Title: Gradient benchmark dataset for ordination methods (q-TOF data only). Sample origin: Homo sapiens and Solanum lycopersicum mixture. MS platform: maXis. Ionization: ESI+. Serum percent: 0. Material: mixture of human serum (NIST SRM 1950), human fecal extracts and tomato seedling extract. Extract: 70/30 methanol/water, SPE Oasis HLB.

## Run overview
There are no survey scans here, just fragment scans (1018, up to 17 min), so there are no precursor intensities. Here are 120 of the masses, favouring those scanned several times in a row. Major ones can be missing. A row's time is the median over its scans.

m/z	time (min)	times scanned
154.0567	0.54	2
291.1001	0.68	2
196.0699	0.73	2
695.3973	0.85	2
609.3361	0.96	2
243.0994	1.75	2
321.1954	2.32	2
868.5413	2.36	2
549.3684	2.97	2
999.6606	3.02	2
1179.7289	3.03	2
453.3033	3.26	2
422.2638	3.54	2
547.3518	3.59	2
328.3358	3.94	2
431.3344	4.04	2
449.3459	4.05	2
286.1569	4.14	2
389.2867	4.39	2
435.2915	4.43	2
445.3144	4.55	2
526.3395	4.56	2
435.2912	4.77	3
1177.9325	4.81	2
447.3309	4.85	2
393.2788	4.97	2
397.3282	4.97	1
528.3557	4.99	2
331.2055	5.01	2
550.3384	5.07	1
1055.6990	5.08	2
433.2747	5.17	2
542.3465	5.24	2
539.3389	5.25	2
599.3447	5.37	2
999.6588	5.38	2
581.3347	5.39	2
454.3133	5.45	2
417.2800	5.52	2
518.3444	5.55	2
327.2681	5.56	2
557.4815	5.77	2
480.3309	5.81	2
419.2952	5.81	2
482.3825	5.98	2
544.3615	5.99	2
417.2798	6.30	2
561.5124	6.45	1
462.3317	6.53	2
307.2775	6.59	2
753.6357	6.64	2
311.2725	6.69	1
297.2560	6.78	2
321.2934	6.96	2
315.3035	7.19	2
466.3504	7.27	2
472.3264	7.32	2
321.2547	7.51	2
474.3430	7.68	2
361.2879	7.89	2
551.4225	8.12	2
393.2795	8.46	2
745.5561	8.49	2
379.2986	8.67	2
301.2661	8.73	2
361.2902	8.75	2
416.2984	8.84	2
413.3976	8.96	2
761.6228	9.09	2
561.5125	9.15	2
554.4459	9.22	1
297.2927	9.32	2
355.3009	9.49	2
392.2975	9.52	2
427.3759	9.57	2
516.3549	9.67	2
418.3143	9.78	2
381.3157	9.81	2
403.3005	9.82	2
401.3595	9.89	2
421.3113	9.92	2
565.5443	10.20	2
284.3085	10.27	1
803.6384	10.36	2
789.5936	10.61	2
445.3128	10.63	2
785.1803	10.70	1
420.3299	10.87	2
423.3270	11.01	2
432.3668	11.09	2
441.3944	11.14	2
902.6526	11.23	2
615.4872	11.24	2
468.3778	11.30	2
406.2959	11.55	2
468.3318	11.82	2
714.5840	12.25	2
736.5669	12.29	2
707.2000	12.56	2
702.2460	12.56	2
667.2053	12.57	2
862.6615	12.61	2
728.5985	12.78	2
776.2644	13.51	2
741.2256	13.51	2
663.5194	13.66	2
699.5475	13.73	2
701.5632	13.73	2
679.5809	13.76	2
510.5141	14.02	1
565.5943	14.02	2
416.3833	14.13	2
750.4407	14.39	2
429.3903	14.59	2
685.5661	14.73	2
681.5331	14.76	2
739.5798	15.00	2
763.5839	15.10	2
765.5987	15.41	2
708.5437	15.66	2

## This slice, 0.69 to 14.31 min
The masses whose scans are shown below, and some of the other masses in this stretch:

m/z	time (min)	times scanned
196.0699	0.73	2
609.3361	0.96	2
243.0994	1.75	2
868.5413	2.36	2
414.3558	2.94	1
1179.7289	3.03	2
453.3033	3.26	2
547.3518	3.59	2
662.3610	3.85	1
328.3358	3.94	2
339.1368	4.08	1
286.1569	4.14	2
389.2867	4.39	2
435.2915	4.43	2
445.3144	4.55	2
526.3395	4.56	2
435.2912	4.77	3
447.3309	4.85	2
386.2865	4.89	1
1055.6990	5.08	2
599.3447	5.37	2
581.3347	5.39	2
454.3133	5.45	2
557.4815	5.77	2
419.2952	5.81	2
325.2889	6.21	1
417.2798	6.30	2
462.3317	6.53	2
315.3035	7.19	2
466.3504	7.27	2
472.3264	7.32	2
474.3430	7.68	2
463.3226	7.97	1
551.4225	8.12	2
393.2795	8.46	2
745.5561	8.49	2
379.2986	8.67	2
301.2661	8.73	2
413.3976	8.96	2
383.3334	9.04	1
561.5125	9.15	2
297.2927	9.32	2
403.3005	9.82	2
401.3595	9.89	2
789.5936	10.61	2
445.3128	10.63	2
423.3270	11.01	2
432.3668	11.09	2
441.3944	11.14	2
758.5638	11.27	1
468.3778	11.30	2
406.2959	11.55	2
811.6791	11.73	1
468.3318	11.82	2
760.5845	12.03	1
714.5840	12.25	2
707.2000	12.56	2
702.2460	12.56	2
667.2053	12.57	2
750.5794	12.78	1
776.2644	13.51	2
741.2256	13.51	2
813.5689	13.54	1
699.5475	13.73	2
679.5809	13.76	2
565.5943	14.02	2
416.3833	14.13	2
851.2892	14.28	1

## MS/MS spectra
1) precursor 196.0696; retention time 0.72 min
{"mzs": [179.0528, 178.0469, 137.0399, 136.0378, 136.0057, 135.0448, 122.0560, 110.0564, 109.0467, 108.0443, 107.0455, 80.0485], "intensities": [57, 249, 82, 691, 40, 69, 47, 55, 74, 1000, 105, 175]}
Best ion formula, uncertain: C8H10N3O3+.
Annotated peaks:
  80.0485: C5H6N+
  107.0455: C2H7N2O3+
  108.0443: C6H6NO+
  136.0378: C7H6NO2+
Possible structures for C8H9N3O3 [M+H]+ (probability):
  13% NC(=O)NC(=O)c1cc(N)ccc1O (in silico)
  87% something else

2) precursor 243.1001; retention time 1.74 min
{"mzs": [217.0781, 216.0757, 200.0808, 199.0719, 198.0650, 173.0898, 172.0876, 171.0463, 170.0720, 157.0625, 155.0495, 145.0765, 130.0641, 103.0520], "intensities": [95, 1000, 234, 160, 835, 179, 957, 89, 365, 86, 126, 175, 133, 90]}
Ion C11H11N6O+, likely [M+H]+ of C11H10N6O; structure open.
Annotated peaks:
  145.0765: C9H9N2+
  170.0720: C10H8N3+
  172.0876: C10H10N3+
  199.0719: C9H7N6+

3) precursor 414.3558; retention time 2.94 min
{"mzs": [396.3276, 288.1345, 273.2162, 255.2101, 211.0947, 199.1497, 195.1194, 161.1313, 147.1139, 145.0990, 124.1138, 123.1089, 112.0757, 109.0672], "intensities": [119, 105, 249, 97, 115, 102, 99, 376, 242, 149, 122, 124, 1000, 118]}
Best ion formula, uncertain: C24H48NO4+.
Annotated peaks:
  112.0757: C6H10NO+
  124.1138: C8H14N+
  161.1313: C12H17+
  199.1497: C15H19+

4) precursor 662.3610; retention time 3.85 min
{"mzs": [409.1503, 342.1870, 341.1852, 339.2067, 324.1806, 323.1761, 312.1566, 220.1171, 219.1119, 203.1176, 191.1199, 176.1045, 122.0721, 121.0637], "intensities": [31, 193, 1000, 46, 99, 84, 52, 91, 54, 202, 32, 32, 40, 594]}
Best ion formula, uncertain: C41H48N3O5+.
Annotated peaks:
  121.0637: C8H9O+
  203.1176: C12H15N2O+
  219.1119: C12H15N2O2+
  220.1171: C9H18NO5+
  324.1806: C17H26NO5+
  341.1852: C20H25N2O3+

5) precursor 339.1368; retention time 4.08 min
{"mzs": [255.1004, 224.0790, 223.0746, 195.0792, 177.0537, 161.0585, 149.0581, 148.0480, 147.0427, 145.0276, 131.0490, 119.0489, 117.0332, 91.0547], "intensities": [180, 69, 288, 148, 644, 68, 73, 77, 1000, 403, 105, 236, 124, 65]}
Ion C19H19N2O4+, likely [M+H]+ of C19H18N2O4; structure open.
Annotated peaks:
  91.0547: C7H7+
  117.0332: C8H5O+
  119.0489: C8H7O+
  131.0490: C9H7O+
  145.0276: C9H5O2+
  147.0427: C9H7O2+
  149.0581: C9H9O2+
  161.0585: C10H9O2+
  177.0537: C10H9O3+
  195.0792: C14H11O+
  223.0746: C15H11O2+
  255.1004: C16H15O3+

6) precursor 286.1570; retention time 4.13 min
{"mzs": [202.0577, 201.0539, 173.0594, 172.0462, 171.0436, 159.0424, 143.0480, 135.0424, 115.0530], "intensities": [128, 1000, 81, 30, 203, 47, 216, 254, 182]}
Best ion formula, uncertain: C16H20N3O2+.
Annotated peaks:
  115.0530: C9H7+
  143.0480: C10H7O+
  171.0436: C11H7O2+
  173.0594: C11H9O2+

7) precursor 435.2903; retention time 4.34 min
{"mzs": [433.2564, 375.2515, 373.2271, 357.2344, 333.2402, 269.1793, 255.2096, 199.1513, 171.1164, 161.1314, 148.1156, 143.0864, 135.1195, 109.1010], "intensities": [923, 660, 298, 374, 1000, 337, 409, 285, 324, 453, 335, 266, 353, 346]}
Best ion formula, uncertain: C27H40NaO3+. This ion alone may not settle the call.

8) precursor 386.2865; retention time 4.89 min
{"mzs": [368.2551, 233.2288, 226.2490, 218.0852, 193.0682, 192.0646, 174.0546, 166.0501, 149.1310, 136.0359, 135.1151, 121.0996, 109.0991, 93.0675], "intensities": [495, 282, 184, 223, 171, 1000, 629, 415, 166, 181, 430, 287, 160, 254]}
Best ion formula, uncertain: C21H40NO5+.

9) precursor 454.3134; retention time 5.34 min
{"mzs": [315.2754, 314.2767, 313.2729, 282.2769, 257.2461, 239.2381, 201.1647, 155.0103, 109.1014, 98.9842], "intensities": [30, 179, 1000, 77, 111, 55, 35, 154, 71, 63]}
Best ion formula, uncertain: C25H44NO6+. This spectrum alone may not be enough to confirm it.
Annotated peaks:
  109.1014: C8H13+
  239.2381: C16H31O+
  257.2461: C16H33O2+
  282.2769: C18H36NO+
  313.2729: C19H37O3+

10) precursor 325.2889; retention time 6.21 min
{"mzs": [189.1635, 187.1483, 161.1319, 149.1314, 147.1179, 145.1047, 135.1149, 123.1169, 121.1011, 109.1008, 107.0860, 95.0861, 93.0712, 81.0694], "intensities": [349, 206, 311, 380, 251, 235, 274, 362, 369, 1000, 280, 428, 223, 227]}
Best ion formula, uncertain: C24H37+. This scan alone may not settle the call.
Annotated peaks:
  81.0694: C6H9+
  93.0712: C7H9+
  95.0861: C7H11+
  107.0860: C8H11+
  109.1008: C8H13+
  121.1011: C9H13+
  123.1169: C9H15+
  135.1149: C10H15+
  147.1179: C11H15+
  149.1314: C11H17+
  161.1319: C12H17+
  187.1483: C14H19+
  189.1635: C14H21+

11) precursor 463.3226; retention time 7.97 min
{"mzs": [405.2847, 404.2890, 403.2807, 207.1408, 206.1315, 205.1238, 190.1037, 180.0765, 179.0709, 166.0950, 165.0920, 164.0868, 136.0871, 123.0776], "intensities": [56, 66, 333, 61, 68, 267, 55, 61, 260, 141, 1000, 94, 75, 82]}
Best ion formula, uncertain: C24H48O6P+. This ion alone may not settle the call.
Annotated peaks:
  165.0920: C10H13O2+
  179.0709: C10H11O3+
  205.1238: C13H17O2+

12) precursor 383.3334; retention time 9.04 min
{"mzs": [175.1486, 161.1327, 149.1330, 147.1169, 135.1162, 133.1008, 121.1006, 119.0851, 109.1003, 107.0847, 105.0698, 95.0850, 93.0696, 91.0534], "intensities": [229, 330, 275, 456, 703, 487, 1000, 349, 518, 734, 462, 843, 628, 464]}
Best ion formula, uncertain: C27H43O+.
Annotated peaks:
  91.0534: C7H7+
  93.0696: C7H9+
  95.0850: C7H11+
  105.0698: C8H9+
  107.0847: C8H11+
  109.1003: C8H13+
  119.0851: C9H11+
  121.1006: C9H13+
  133.1008: C10H13+
  135.1162: C10H15+
  147.1169: C11H15+
  149.1330: C11H17+
  161.1327: C12H17+
  175.1486: C13H19+

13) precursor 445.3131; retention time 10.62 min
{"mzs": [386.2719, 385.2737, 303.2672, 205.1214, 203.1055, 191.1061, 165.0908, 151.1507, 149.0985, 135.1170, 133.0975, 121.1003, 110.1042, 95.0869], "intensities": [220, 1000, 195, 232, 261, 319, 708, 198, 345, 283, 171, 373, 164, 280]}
Best ion formula, uncertain: C31H41O2+.

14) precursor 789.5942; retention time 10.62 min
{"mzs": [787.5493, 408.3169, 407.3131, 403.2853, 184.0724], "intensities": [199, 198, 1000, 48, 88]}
Best ion formula, uncertain: C46H82N2O6P+.

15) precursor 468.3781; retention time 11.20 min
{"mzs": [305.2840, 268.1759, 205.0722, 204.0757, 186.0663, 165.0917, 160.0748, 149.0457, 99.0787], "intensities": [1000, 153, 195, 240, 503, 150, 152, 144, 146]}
Best ion formula, uncertain: C29H51NNaO2+. This ion alone may not settle the call.
Annotated peaks:
  99.0787: C6H11O+
  165.0917: C10H13O2+

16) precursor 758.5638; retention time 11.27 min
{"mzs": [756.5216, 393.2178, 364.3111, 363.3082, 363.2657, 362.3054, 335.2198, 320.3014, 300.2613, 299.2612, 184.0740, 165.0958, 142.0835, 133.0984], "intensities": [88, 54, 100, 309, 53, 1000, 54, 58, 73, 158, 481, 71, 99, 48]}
Best ion formula, uncertain: C42H81NO8P+.
Annotated peaks:
  335.2198: C20H31O4+
  362.3054: C23H40NO2+

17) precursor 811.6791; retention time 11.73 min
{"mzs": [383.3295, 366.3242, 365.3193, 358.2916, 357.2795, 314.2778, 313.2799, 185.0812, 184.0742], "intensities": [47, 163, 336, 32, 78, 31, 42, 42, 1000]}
Best ion formula, uncertain: C47H92N2O6P+.
Annotated peaks:
  357.2795: C24H37O2+

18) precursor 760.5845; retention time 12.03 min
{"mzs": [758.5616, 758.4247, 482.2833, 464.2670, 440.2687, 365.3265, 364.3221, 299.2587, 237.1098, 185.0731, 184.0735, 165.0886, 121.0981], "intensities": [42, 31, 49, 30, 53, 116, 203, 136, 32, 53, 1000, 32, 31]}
Ion C42H83NO8P+, likely [M+H]+ of C42H82NO8P; structure open. Likely class: Glycerophospholipids.
Annotated peaks:
  299.2587: C18H35O3+
  364.3221: C23H42NO2+
  482.2833: C22H45NO8P+

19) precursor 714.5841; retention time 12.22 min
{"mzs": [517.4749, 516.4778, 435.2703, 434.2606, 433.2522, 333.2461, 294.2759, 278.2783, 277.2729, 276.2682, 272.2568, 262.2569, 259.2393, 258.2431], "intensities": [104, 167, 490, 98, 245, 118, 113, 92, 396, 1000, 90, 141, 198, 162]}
Best ion formula, uncertain: C41H80NO8+.
Annotated peaks:
  258.2431: C15H32NO2+
  259.2393: C19H31+
  272.2568: C16H34NO2+
  276.2682: C19H34N+
  294.2759: C19H36NO+
Possible structures for C41H79NO8 [M+H]+ (probability):
  13% CCCCCCCCCCCCCCCC(=O)NC(COC(OC(CO)C(C)O)C(O)O)C(O)C=CCCC=C(C)CCCCCCCCC
  4% CCCCCCCCCCCCCC=CC(O)C(COC1OC(CO)C(C)(O)C(O)C1O)NC(=O)CCCCCCCCCCCCCCC
  83% something else

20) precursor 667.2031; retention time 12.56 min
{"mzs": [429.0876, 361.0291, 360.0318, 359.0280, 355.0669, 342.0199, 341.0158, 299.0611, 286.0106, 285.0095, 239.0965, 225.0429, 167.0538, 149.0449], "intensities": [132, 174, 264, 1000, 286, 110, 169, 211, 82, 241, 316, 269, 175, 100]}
Likely siloxane background ion.

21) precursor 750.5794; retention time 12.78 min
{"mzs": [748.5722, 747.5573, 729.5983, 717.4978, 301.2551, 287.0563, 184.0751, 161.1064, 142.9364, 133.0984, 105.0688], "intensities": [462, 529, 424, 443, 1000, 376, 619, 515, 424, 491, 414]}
Tentatively the lipid PC O-36:4 (C44H82NO7P, [M+H-H2O]+).

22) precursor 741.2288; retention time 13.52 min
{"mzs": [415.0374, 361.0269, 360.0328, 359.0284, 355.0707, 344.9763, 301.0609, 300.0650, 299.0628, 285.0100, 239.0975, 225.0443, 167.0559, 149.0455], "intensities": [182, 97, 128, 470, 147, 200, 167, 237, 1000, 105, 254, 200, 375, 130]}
Likely siloxane background ion.

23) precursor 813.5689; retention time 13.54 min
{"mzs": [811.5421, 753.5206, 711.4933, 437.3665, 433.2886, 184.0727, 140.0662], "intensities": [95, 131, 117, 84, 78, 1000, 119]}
Best ion formula, uncertain: C44H82N2O9P+.
Annotated peaks:
  184.0727: C5H15NO4P+
  753.5206: C41H74N2O8P+

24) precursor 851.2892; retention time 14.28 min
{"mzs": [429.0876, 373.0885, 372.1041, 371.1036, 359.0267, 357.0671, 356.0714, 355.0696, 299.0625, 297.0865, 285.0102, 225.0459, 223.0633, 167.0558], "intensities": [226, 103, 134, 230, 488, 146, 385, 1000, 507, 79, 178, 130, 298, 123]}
Likely siloxane background ion.

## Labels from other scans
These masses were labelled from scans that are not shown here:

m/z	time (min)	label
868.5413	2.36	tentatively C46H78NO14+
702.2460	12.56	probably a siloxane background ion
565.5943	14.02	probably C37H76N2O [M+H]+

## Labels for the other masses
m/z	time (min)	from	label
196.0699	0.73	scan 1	tentatively C8H10N3O3+
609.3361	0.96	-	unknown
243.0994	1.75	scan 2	probably C11H10N6O [M+H]+
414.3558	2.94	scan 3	tentatively C24H48NO4+
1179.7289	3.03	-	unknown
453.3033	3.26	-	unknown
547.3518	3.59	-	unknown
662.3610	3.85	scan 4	tentatively C41H48N3O5+
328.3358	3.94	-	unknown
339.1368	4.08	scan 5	probably C19H18N2O4 [M+H]+
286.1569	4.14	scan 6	tentatively C16H20N3O2+
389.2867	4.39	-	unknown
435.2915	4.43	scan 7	tentatively C27H40NaO3+
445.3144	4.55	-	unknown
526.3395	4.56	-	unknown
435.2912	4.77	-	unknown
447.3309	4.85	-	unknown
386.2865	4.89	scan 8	tentatively C21H40NO5+
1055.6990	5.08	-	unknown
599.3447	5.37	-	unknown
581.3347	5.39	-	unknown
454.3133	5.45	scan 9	tentatively C25H44NO6+
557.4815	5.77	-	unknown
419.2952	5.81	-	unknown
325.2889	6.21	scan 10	tentatively C24H37+
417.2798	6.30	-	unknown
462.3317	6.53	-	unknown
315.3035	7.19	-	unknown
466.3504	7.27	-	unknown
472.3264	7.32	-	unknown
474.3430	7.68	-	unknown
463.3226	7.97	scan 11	tentatively C24H48O6P+
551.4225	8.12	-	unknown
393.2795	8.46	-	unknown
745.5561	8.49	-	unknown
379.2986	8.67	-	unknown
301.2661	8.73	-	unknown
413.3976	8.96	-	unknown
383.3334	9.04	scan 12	tentatively C27H43O+
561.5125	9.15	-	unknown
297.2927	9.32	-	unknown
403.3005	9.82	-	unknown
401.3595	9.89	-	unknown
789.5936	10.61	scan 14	tentatively C46H82N2O6P+
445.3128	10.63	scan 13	tentatively C31H41O2+
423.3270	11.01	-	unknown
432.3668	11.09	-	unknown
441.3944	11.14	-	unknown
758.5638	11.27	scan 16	tentatively C42H81NO8P+
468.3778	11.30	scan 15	tentatively C29H51NNaO2+
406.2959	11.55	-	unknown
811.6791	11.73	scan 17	tentatively C47H92N2O6P+
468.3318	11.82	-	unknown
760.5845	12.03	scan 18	probably C42H82NO8P [M+H]+
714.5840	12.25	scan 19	tentatively C41H80NO8+
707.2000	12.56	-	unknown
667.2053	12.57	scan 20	probably a siloxane background ion
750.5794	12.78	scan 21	tentatively PC O-36:4, C44H82NO7P [M+H-H2O]+
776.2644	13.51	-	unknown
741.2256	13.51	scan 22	probably a siloxane background ion
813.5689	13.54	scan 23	tentatively C44H82N2O9P+
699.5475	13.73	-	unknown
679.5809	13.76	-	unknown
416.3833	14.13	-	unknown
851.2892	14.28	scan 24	probably a siloxane background ion